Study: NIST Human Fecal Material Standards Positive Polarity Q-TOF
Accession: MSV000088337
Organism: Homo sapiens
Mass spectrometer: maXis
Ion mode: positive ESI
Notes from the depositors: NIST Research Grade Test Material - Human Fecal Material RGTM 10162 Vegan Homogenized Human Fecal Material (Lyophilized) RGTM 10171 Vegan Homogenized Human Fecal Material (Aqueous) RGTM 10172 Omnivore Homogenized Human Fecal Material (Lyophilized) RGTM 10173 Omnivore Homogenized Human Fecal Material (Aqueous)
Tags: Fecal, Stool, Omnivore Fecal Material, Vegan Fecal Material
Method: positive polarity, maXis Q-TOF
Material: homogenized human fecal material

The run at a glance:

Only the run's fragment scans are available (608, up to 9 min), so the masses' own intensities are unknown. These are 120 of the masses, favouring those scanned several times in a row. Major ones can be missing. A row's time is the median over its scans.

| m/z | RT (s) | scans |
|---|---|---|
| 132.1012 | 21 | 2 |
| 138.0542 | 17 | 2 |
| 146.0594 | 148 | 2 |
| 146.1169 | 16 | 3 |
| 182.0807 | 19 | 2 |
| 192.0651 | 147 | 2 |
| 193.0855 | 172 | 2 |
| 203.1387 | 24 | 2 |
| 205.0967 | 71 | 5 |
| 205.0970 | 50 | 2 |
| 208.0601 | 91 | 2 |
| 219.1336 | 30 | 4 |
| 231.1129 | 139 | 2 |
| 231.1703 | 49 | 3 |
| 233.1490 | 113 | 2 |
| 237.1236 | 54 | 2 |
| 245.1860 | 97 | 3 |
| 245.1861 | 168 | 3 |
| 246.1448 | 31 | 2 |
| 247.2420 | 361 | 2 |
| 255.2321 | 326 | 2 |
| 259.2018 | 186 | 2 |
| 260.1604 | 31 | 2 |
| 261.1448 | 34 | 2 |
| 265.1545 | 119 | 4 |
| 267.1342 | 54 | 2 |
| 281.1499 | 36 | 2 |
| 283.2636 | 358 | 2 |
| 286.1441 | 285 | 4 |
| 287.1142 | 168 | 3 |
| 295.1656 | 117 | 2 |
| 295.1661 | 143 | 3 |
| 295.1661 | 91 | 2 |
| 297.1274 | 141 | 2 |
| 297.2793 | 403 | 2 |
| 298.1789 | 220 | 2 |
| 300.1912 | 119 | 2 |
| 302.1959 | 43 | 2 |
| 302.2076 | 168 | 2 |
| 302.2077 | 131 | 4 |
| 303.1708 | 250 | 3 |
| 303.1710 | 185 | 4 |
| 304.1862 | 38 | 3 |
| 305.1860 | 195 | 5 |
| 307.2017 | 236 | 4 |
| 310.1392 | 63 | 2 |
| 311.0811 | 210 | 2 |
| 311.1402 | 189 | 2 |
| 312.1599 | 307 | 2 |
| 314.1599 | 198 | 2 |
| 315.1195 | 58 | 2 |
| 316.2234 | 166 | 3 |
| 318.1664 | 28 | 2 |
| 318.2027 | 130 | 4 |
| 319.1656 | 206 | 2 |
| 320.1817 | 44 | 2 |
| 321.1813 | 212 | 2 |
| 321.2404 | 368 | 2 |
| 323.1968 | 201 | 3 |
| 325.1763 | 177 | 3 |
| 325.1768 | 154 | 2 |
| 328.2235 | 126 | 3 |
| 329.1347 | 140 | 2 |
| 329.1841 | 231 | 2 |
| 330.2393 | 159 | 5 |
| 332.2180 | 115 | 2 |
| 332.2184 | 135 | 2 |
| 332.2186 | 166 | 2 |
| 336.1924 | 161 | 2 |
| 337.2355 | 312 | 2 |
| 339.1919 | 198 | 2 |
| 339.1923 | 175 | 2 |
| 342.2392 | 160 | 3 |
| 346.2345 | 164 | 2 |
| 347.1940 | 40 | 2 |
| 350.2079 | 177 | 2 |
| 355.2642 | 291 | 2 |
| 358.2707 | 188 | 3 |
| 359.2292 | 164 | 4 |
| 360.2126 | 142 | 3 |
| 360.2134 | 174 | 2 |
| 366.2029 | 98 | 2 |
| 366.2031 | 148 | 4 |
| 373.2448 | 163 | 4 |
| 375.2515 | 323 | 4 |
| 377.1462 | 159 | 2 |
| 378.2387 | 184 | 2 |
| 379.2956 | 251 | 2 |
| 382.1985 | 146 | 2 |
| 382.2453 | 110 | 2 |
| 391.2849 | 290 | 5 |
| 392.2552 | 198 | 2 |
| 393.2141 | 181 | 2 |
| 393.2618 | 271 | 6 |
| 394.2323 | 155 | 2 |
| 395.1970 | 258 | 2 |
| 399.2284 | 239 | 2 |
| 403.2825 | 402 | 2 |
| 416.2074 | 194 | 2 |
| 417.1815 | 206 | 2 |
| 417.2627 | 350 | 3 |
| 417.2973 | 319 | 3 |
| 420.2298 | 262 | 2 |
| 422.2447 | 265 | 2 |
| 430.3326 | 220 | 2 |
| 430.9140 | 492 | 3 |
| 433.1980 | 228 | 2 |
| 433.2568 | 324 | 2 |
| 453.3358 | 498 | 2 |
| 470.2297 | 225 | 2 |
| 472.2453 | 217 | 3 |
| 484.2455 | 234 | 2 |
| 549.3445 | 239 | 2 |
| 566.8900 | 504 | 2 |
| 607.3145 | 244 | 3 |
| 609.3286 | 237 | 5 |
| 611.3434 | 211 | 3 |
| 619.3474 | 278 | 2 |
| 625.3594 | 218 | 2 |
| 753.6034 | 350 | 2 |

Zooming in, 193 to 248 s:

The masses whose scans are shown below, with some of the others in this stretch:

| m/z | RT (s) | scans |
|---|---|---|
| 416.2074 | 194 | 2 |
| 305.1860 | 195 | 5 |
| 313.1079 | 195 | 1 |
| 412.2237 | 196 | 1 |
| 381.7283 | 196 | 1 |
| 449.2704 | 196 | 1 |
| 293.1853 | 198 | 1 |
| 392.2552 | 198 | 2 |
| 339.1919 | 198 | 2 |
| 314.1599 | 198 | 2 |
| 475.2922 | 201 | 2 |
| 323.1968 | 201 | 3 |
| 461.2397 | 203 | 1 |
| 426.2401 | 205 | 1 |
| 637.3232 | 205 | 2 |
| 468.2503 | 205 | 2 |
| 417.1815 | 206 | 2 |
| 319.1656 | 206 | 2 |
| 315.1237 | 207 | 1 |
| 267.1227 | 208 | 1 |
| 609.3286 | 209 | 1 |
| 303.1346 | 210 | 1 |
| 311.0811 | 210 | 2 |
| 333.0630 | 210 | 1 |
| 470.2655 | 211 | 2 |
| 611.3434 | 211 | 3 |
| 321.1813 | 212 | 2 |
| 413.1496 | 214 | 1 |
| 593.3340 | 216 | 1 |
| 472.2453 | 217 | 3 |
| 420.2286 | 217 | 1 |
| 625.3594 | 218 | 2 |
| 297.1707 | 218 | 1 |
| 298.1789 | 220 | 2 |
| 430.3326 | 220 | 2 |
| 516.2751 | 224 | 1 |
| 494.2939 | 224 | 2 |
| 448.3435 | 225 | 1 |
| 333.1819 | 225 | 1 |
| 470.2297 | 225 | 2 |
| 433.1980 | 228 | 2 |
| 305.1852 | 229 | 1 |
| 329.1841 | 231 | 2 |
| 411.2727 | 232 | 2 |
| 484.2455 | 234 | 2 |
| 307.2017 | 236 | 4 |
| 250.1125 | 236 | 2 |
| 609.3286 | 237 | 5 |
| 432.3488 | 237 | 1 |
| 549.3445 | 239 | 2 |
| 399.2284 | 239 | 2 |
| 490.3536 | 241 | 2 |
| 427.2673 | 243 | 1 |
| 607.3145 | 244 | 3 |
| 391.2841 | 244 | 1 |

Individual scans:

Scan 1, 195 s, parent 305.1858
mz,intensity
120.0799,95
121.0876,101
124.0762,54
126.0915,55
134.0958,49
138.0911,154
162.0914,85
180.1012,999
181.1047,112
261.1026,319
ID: Composition C17H25N2O3+; not identified further. A better scan would help confirm this. Estimated probability 0.94.
Peaks:
- m/z 180.1012 C10H14NO2+
- m/z 162.0914 C10H12NO+
- m/z 138.0911 C8H12NO+
- m/z 134.0958 C9H12N+
- m/z 126.0915 C7H12NO+
- m/z 121.0876 C8H11N+•

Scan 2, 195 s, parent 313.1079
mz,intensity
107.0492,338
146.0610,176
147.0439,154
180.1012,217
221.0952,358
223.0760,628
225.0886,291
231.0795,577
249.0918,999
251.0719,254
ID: Small ions: 107.0492 C7H7O+.

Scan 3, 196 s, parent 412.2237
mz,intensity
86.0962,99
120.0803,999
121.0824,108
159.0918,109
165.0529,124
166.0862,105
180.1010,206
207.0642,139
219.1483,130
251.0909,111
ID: Tentative composition C23H30N3O4+. Estimated probability 0.61.
Peaks:
- m/z 219.1483 C13H19N2O+
- m/z 207.0642 C11H11O4+
- m/z 180.1010 C10H14NO2+
- m/z 166.0862 C9H12NO2+
- m/z 159.0918 C10H11N2+
- m/z 86.0962 C5H12N+
Possible structures for C23H29N3O4 [M+H]+ (probability):
- Phe-Val-Phe, CC(C)C(NC(=O)C(N)Cc1ccccc1)C(=O)NC(Cc1ccccc1)C(=O)O: 0.16
- Phe-Phe-Val, CC(C)C(NC(=O)C(Cc1ccccc1)NC(=O)C(N)Cc1ccccc1)C(=O)O: 0.09
- Val-Phe-Phe, CC(C)C(N)C(=O)NC(Cc1ccccc1)C(=O)NC(Cc1ccccc1)C(=O)O: 0.03
- none of these: 0.72

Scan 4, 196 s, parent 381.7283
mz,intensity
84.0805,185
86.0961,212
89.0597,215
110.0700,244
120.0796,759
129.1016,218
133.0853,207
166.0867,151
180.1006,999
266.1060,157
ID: Small ions: 110.0700 C5H8N3+, 89.0597 C4H9O2+, 86.0961 C5H12N+, 84.0805 C5H10N+. Often a marker: 110.0700 (histidine immonium), 89.0597 (polyethylene glycol unit), 86.0961 (leucine or isoleucine immonium); isomers are possible.

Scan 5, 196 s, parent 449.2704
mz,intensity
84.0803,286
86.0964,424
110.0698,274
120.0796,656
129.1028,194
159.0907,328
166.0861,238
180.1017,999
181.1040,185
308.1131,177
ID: Small ions: 166.0861 C9H12NO2+, 159.0907 C10H11N2+, 86.0964 C5H12N+, 84.0803 C5H10N+. Often a marker: 159.0907 (tryptophan immonium), 86.0964 (leucine or isoleucine immonium), 84.0803 (lysine or pipecolate immonium); isomers are possible.

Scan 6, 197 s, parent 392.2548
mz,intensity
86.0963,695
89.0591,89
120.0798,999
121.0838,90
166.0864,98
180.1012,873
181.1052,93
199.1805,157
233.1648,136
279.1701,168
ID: [M+H]+ of C21H33N3O4; a weak lead is Leu-Ile-Phe, CCC(C)C(NC(=O)C(N)CC(C)C)C(=O)NC(Cc1ccccc1)C(=O)O or something close to it. Estimated probability 0.51.
Peaks:
- m/z 279.1701 C15H23N2O3+
- m/z 233.1648 C14H21N2O+
- m/z 199.1805 C11H23N2O+
- m/z 180.1012 C10H14NO2+
- m/z 166.0864 C9H12NO2+
- m/z 86.0963 C5H12N+

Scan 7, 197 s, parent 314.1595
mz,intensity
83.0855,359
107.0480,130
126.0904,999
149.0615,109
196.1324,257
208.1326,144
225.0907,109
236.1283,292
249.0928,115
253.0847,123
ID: Tentative formulas, best first: C15H24NO6+ 0.59. Under C15H24NO6+: fragments: 236.1283 C13H18NO3+, 225.0907 C15H13O2+, 208.1326 C12H18NO2+, 196.1324 C11H18NO2+, 126.0904 C7H12NO+, 107.0480 C7H7O+, 83.0855 C6H11+.

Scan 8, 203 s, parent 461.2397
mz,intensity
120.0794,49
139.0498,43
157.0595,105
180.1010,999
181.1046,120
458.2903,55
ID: Tentative formulas, best first: C23H33N4O6+ 0.17. Small ions: 157.0595 C6H9N2O3+.

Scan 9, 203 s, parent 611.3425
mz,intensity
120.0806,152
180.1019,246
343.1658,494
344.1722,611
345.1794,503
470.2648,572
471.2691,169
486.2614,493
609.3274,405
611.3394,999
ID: Tentative composition C33H47N4O7+. Another ion of the same compound would help confirm this. Estimated probability 0.70.
Peaks:
- m/z 611.3394 precursor
- m/z 486.2614 C31H36NO4+
- m/z 345.1794 C19H25N2O4+
- m/z 344.1722 C19H24N2O4+•
- m/z 343.1658 C22H21N3O+•
- m/z 180.1019 C10H14NO2+

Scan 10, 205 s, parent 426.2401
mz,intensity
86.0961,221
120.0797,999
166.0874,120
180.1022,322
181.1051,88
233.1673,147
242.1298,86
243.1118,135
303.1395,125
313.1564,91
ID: [M+H]+ of C24H31N3O4; a weak lead is Leu-Phe-Phe, CC(C)CC(N)C(=O)NC(Cc1ccccc1)C(=O)NC(Cc1ccccc1)C(=O)O or something close to it. Estimated probability 0.51.
Peaks:
- m/z 313.1564 C23H21O+
- m/z 243.1118 C14H15N2O2+
- m/z 86.0961 C5H12N+
Possible structures for C24H31N3O4 [M+H]+ (probability):
- Leu-Phe-Phe, CC(C)CC(N)C(=O)NC(Cc1ccccc1)C(=O)NC(Cc1ccccc1)C(=O)O: 0.10
- Ile-Phe-Phe, CCC(C)C(N)C(=O)NC(Cc1ccccc1)C(=O)NC(Cc1ccccc1)C(=O)O: 0.04
- none of these: 0.86

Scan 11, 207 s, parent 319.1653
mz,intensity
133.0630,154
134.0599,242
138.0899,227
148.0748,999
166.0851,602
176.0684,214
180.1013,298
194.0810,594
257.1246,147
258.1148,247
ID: Likely formula C17H22N2O4 ([M+H]+, ion C17H23N2O4+). Estimated probability 0.79.
Peaks:
- m/z 194.0810 C10H12NO3+
- m/z 180.1013 C10H14NO2+
- m/z 166.0851 C9H12NO2+
- m/z 148.0748 C9H10NO+
- m/z 138.0899 C8H12NO+
- m/z 134.0599 C8H8NO+

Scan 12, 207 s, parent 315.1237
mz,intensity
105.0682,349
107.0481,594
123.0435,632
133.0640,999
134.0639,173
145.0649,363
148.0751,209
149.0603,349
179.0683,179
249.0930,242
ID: Likely formula C18H18O5 ([M+H]+, ion C18H19O5+). Estimated probability 0.84.
Peaks:
- m/z 145.0649 C10H9O+
- m/z 133.0640 C9H9O+
- m/z 123.0435 C7H7O2+
- m/z 107.0481 C7H7O+

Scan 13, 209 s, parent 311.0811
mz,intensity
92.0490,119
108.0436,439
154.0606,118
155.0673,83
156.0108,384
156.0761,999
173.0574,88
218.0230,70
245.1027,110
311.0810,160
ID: Likely Sulfadimethoxine, COc1cc(NS(=O)(=O)c2ccc(N)cc2)nc(OC)n1 (C12H14N4O4S, [M+H]+). Estimated probability 0.79. Likely class: Benzene and substituted derivatives.
Peaks:
- m/z 311.0810 precursor
- m/z 245.1027 C12H13N4O2+ (loss of H2O2S)
- m/z 218.0230 C6H8N3O4S+ from *S(=O)(=O)Nc1cc(OC)nc(OC)n1
- m/z 156.0761 C6H10N3O2+ from *Nc1cc(OC)nc(OC)n1
- m/z 156.0108 C6H6NO2S+ from *S(=O)(=O)c1ccc(N)cc1
- m/z 154.0606 C6H8N3O2+ from *Nc1cc(OC)nc(OC)n1
- m/z 108.0436 C6H6NO+
- m/z 92.0490 C6H6N+ from *c1ccc(N)cc1
Possible structures for C12H14N4O4S [M+H]+ (probability):
- Sulfadimethoxine, COc1cc(NS(=O)(=O)c2ccc(N)cc2)nc(OC)n1: 0.79
- sulphamoprine, COc1cc(OC)nc(NS(=O)(=O)c2ccc(N)cc2)n1: 0.09
- Sulfadoxine, COc1ncnc(NS(=O)(=O)c2ccc(N)cc2)c1OC: 0.05
- none of these: 0.07

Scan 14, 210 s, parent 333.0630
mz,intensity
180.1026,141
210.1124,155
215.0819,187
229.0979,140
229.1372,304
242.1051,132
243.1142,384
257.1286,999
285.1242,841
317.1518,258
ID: Comes out with scan 13, and the two masses fit one molecule, C12H14N4O4S, as [M+H]+ there and [M+Na]+ here. That would make the ion C12H14N4NaO4S+.

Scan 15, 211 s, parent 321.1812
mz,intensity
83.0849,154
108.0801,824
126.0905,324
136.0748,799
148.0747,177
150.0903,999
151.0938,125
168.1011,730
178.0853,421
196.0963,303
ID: Likely formula C17H24N2O4 ([M+H]+, ion C17H25N2O4+). A better scan would help confirm this. Estimated probability 0.80.
Peaks:
- m/z 196.0963 C10H14NO3+
- m/z 178.0853 C10H12NO2+
- m/z 168.1011 C9H14NO2+
- m/z 150.0903 C9H12NO+
- m/z 148.0747 C9H10NO+
- m/z 136.0748 C8H10NO+
- m/z 126.0905 C7H12NO+
- m/z 108.0801 C7H10N+
- m/z 83.0849 C6H11+

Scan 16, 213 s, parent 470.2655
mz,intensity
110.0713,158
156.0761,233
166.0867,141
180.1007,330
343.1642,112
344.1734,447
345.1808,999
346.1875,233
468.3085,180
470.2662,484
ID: Tentative composition C26H36N3O5+. Possibly formed in the source. Estimated probability 0.78.
Peaks:
- m/z 470.2662 precursor
- m/z 346.1875 C19H26N2O4+•
- m/z 345.1808 C19H25N2O4+
- m/z 344.1734 C19H24N2O4+•
- m/z 343.1642 C19H23N2O4+
- m/z 180.1007 C10H14NO2+
- m/z 156.0761 C6H10N3O2+
- m/z 110.0713 C5H8N3+

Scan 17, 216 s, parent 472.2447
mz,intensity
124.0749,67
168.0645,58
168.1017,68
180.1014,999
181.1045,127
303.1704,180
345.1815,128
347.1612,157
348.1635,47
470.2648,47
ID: Tentative formulas, best first: C25H34N3O6+ 0.29.

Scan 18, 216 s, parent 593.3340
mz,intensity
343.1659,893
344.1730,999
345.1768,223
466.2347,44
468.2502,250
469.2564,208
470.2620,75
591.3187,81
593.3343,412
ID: Likely formula C33H44N4O6 ([M+H]+, ion C33H45N4O6+). Estimated probability 0.88.
Peaks:
- m/z 593.3343 precursor
- m/z 469.2564 C28H37O6+
- m/z 468.2502 C31H34NO3+
- m/z 466.2347 C31H32NO3+
- m/z 344.1730 C22H22N3O+
Possible structures for C33H44N4O6 [M+H]+ (probability):
- CCC1=C(C)C(=O)NC1CC1=NC(=Cc2[nH]c(CC3NC(=O)C(CC)C3C)c(C)c2CCC(=O)O)C(CCC(=O)O)=C1C (in silico): 0.12
- CCC=C(C)C(Cc1[nH]c(C=C2N=C(CC3NC(=O)C(C)=C3CC)C(C)=C2CCC(=O)O)c(CCC(=O)O)c1C)NC=O: 0.04
- none of these: 0.84

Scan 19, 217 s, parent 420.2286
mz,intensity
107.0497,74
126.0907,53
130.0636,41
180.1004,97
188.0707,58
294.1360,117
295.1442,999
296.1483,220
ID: Tentative composition C25H30N3O3+. Estimated probability 0.71.
Peaks:
- m/z 295.1442 C18H19N2O2+
- m/z 294.1360 C18H18N2O2+•
- m/z 188.0707 C11H10NO2+
- m/z 180.1004 C10H14NO2+
- m/z 130.0636 C9H8N+
- m/z 126.0907 C7H12NO+

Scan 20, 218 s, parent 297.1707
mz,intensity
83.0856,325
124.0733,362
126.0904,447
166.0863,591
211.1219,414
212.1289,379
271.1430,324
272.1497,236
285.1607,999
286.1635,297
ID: Small ions: 83.0856 C6H11+.

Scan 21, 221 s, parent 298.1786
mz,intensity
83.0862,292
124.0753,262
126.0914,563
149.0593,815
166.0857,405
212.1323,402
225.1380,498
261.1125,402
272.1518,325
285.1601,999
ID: Small ions: 126.0914 C7H12NO+, 124.0753 C7H10NO+.

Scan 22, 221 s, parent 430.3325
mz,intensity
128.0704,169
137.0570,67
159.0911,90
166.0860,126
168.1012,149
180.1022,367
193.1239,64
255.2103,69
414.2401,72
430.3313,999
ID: Tentative composition C27H44NO3+.

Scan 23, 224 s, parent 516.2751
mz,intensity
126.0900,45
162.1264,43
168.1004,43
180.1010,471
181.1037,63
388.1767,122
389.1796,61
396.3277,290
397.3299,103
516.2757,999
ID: Tentative composition C27H43NNaO5S+. Another ion of the same compound would help confirm this.

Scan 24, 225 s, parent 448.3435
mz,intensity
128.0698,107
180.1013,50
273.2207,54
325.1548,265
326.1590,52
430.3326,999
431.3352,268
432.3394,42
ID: Composition C27H46NO4+; not identified further.

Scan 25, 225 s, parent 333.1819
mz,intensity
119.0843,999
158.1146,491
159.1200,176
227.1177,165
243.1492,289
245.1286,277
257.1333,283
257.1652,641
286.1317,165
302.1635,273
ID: Likely calcium adduct ion: CaC14H31NO5+. Estimated probability 0.55.

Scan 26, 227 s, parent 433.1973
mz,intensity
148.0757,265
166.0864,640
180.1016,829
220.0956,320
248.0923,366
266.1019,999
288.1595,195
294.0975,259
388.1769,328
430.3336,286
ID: Small ions: 166.0864 C9H12NO2+.

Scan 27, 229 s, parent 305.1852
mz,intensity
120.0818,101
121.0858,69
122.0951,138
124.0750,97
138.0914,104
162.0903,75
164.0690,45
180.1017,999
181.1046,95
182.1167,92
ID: Tentative formulas, best first: C17H25N2O3+ 0.23. Small ions: 138.0914 C8H12NO+, 122.0951 C8H12N+, 121.0858 C5H13O3+.

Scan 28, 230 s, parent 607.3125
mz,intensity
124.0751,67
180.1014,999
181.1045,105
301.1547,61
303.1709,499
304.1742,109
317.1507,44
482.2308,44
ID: Likely formula C33H42N4O7 ([M+H]+, ion C33H43N4O7+). Estimated probability 0.89. Likely class: Tetrapyrroles and derivatives.
Peaks:
- m/z 482.2308 C31H32NO4+
- m/z 303.1709 C20H21N3+•
- m/z 301.1547 C17H21N2O3+
- m/z 180.1014 C10H14NO2+
- m/z 124.0751 C7H10NO+

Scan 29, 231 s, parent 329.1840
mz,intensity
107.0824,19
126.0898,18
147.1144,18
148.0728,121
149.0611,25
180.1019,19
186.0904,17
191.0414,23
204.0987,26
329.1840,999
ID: Likely formula C17H26N2O3 ([M+Na]+, ion C17H26N2NaO3+). Estimated probability 0.81.
Peaks:
- m/z 329.1840 precursor
- m/z 204.0987 C10H15NNaO2+
- m/z 191.0414 C7H8N2NaO3+
- m/z 186.0904 C12H12NO+
- m/z 180.1019 C10H14NO2+
- m/z 148.0728 C7H11NNaO+
Possible structures for C17H26N2O3 [M+Na]+ (probability):
- Soquinolol, CC(C)(C)NCC(O)COc1cccc2c1CCN(C=O)C2: 0.13
- 8-[[4-(dimethylamino)benzoyl]amino]octanoic acid, CN(C)c1ccc(C(=O)NCCCCCCCC(=O)O)cc1: 0.04
- methyl 7-[[4-(dimethylamino)benzoyl]amino]heptanoate, COC(=O)CCCCCCNC(=O)c1ccc(N(C)C)cc1: 0.03
- none of these: 0.80

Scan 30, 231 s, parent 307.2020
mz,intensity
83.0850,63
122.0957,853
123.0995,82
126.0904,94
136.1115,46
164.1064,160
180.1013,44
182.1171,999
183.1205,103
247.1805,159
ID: Comes out with scan 29, and together they fit one molecule, C17H26N2O3, as [M+Na]+ there and [M+H]+ here. That would make the ion C17H27N2O3+.
Peaks:
- m/z 247.1805 C15H23N2O+ (loss of C2H4O2)
- m/z 182.1171 C10H16NO2+
- m/z 180.1013 C10H14NO2+
- m/z 164.1064 C10H14NO+
- m/z 136.1115 C9H14N+
- m/z 126.0904 C7H12NO+
- m/z 122.0957 C8H12N+
- m/z 83.0850 C6H11+

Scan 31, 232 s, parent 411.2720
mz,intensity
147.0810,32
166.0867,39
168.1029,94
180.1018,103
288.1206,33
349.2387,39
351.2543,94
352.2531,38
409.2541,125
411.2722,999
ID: No annotation.

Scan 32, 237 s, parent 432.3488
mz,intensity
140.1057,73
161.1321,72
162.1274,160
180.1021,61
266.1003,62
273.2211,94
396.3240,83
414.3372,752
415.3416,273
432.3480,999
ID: Likely formula C27H45NO3 ([M+H]+, ion C27H46NO3+).

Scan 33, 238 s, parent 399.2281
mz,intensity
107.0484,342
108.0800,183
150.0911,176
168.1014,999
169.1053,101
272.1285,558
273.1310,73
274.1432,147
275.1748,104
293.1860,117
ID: Likely formula C23H30N2O4 ([M+H]+, ion C23H31N2O4+). A better scan would help confirm this. Estimated probability 0.79.
Peaks:
- m/z 293.1860 C16H25N2O3+
- m/z 275.1748 C16H23N2O2+
- m/z 274.1432 C16H20NO3+
- m/z 168.1014 C9H14NO2+
- m/z 150.0911 C9H12NO+
- m/z 108.0800 C7H10N+
- m/z 107.0484 C7H7O+

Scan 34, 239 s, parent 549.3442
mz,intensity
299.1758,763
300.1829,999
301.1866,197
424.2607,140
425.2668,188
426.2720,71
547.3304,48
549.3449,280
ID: Likely formula C32H44N4O4 ([M+H]+, ion C32H45N4O4+). Estimated probability 0.87. Likely class: Tetrapyrroles and derivatives. A better scan would help confirm this.
Peaks:
- m/z 549.3449 precursor
- m/z 425.2668 C27H37O4+
- m/z 424.2607 C30H34NO+
- m/z 300.1829 C18H24N2O2+•

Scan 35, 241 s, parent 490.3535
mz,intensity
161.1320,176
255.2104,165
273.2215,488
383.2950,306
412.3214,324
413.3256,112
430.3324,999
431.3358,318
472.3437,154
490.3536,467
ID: Likely formula C29H47NO5 ([M+H]+, ion C29H48NO5+).

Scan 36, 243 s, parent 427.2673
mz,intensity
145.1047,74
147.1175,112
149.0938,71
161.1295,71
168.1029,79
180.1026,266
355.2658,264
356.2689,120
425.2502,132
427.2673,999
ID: Not annotated.

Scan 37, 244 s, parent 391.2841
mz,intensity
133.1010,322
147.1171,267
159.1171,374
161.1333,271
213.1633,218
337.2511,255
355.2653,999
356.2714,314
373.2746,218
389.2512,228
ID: Composition C24H39O4+; not identified further. A better scan would help confirm this.

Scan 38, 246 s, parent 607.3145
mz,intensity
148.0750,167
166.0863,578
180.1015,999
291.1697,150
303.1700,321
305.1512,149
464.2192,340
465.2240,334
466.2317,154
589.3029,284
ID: Likely formula C33H42N4O7 ([M+H]+, ion C33H43N4O7+). Estimated probability 0.97.
Peaks:
- m/z 466.2317 C26H32N3O5+
- m/z 465.2240 C28H33O6+
- m/z 464.2192 C31H30NO3+
- m/z 305.1512 C21H21O2+
- m/z 303.1700 C17H23N2O3+
- m/z 291.1697 C16H23N2O3+
- m/z 180.1015 C10H14NO2+
- m/z 166.0863 C9H12NO2+
- m/z 148.0750 C9H10NO+

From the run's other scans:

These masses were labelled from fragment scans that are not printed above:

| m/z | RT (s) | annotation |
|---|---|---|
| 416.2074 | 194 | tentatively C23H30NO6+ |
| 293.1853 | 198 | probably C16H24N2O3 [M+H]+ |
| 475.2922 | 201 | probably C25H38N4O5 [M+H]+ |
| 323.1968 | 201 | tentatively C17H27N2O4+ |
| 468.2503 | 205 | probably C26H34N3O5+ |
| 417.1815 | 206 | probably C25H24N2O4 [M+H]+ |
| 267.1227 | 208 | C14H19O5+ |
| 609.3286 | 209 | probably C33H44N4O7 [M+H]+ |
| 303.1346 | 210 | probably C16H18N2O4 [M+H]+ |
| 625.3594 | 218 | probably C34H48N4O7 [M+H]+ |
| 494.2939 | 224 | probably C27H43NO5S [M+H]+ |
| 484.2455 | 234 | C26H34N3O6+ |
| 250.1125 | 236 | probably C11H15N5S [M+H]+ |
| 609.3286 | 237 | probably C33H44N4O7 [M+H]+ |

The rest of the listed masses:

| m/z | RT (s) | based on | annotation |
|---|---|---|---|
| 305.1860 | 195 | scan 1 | probably C17H25N2O3+ |
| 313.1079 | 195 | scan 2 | unknown |
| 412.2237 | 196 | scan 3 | tentatively C23H30N3O4+ |
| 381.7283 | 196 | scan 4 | unknown |
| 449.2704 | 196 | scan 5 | unknown |
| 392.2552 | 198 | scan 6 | tentatively Leu-Ile-Phe or an isomer, C21H33N3O4 [M+H]+ |
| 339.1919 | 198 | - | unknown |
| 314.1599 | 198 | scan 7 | unknown |
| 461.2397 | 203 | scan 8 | unknown |
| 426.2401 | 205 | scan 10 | tentatively Leu-Phe-Phe or an isomer, C24H31N3O4 [M+H]+ |
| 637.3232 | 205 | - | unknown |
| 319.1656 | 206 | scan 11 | probably C17H22N2O4 [M+H]+ |
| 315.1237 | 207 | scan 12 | probably C18H18O5 [M+H]+ |
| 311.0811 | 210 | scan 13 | likely Sulfadimethoxine, C12H14N4O4S [M+H]+, often an added standard |
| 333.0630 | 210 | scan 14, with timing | probably [M+Na]+ of the molecule that gives 311.0811 (likely Sulfadimethoxine), often an added standard |
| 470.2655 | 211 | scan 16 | tentatively C26H36N3O5+ |
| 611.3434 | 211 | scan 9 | tentatively C33H47N4O7+ |
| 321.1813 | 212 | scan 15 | probably C17H24N2O4 [M+H]+ |
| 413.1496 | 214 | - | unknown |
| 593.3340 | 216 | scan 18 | probably C33H44N4O6 [M+H]+ |
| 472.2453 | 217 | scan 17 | unknown |
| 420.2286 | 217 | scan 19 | tentatively C25H30N3O3+ |
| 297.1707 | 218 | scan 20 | unknown |
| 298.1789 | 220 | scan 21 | unknown |
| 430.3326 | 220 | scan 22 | tentatively C27H44NO3+ |
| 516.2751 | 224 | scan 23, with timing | probably [M+Na]+ of the molecule that gives 494.2939 (C27H43NO5S) |
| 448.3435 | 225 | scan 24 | probably C27H46NO4+ |
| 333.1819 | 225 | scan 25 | probably a calcium adduct ion |
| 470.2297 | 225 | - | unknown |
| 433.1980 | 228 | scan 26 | unknown |
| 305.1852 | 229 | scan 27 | unknown |
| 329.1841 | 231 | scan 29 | probably C17H26N2O3 [M+Na]+ |
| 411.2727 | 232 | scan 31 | unknown |
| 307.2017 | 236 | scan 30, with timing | probably [M+H]+ of the molecule that gives 329.1841 (C17H26N2O3) |
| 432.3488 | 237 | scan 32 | probably C27H45NO3 [M+H]+ |
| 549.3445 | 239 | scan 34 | probably C32H44N4O4 [M+H]+ |
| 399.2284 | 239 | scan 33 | probably C23H30N2O4 [M+H]+ |
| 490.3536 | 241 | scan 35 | probably C29H47NO5 [M+H]+ |
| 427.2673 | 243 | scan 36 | unknown |
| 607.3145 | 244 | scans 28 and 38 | probably C33H42N4O7 [M+H]+ |
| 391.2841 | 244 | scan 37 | probably C24H39O4+ |

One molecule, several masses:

- At 210 s, 2 masses probably come from one molecule, likely Sulfadimethoxine (C12H14N4O4S), often an added standard: 311.0811 [M+H]+ and 333.0630 [M+Na]+.
- At 224 s, 2 masses probably come from one molecule, C27H43NO5S: 494.2939 [M+H]+ and 516.2751 [M+Na]+.
- At 231 s, 2 masses probably come from one molecule, C17H26N2O3: 329.1841 [M+Na]+ and 307.2017 [M+H]+.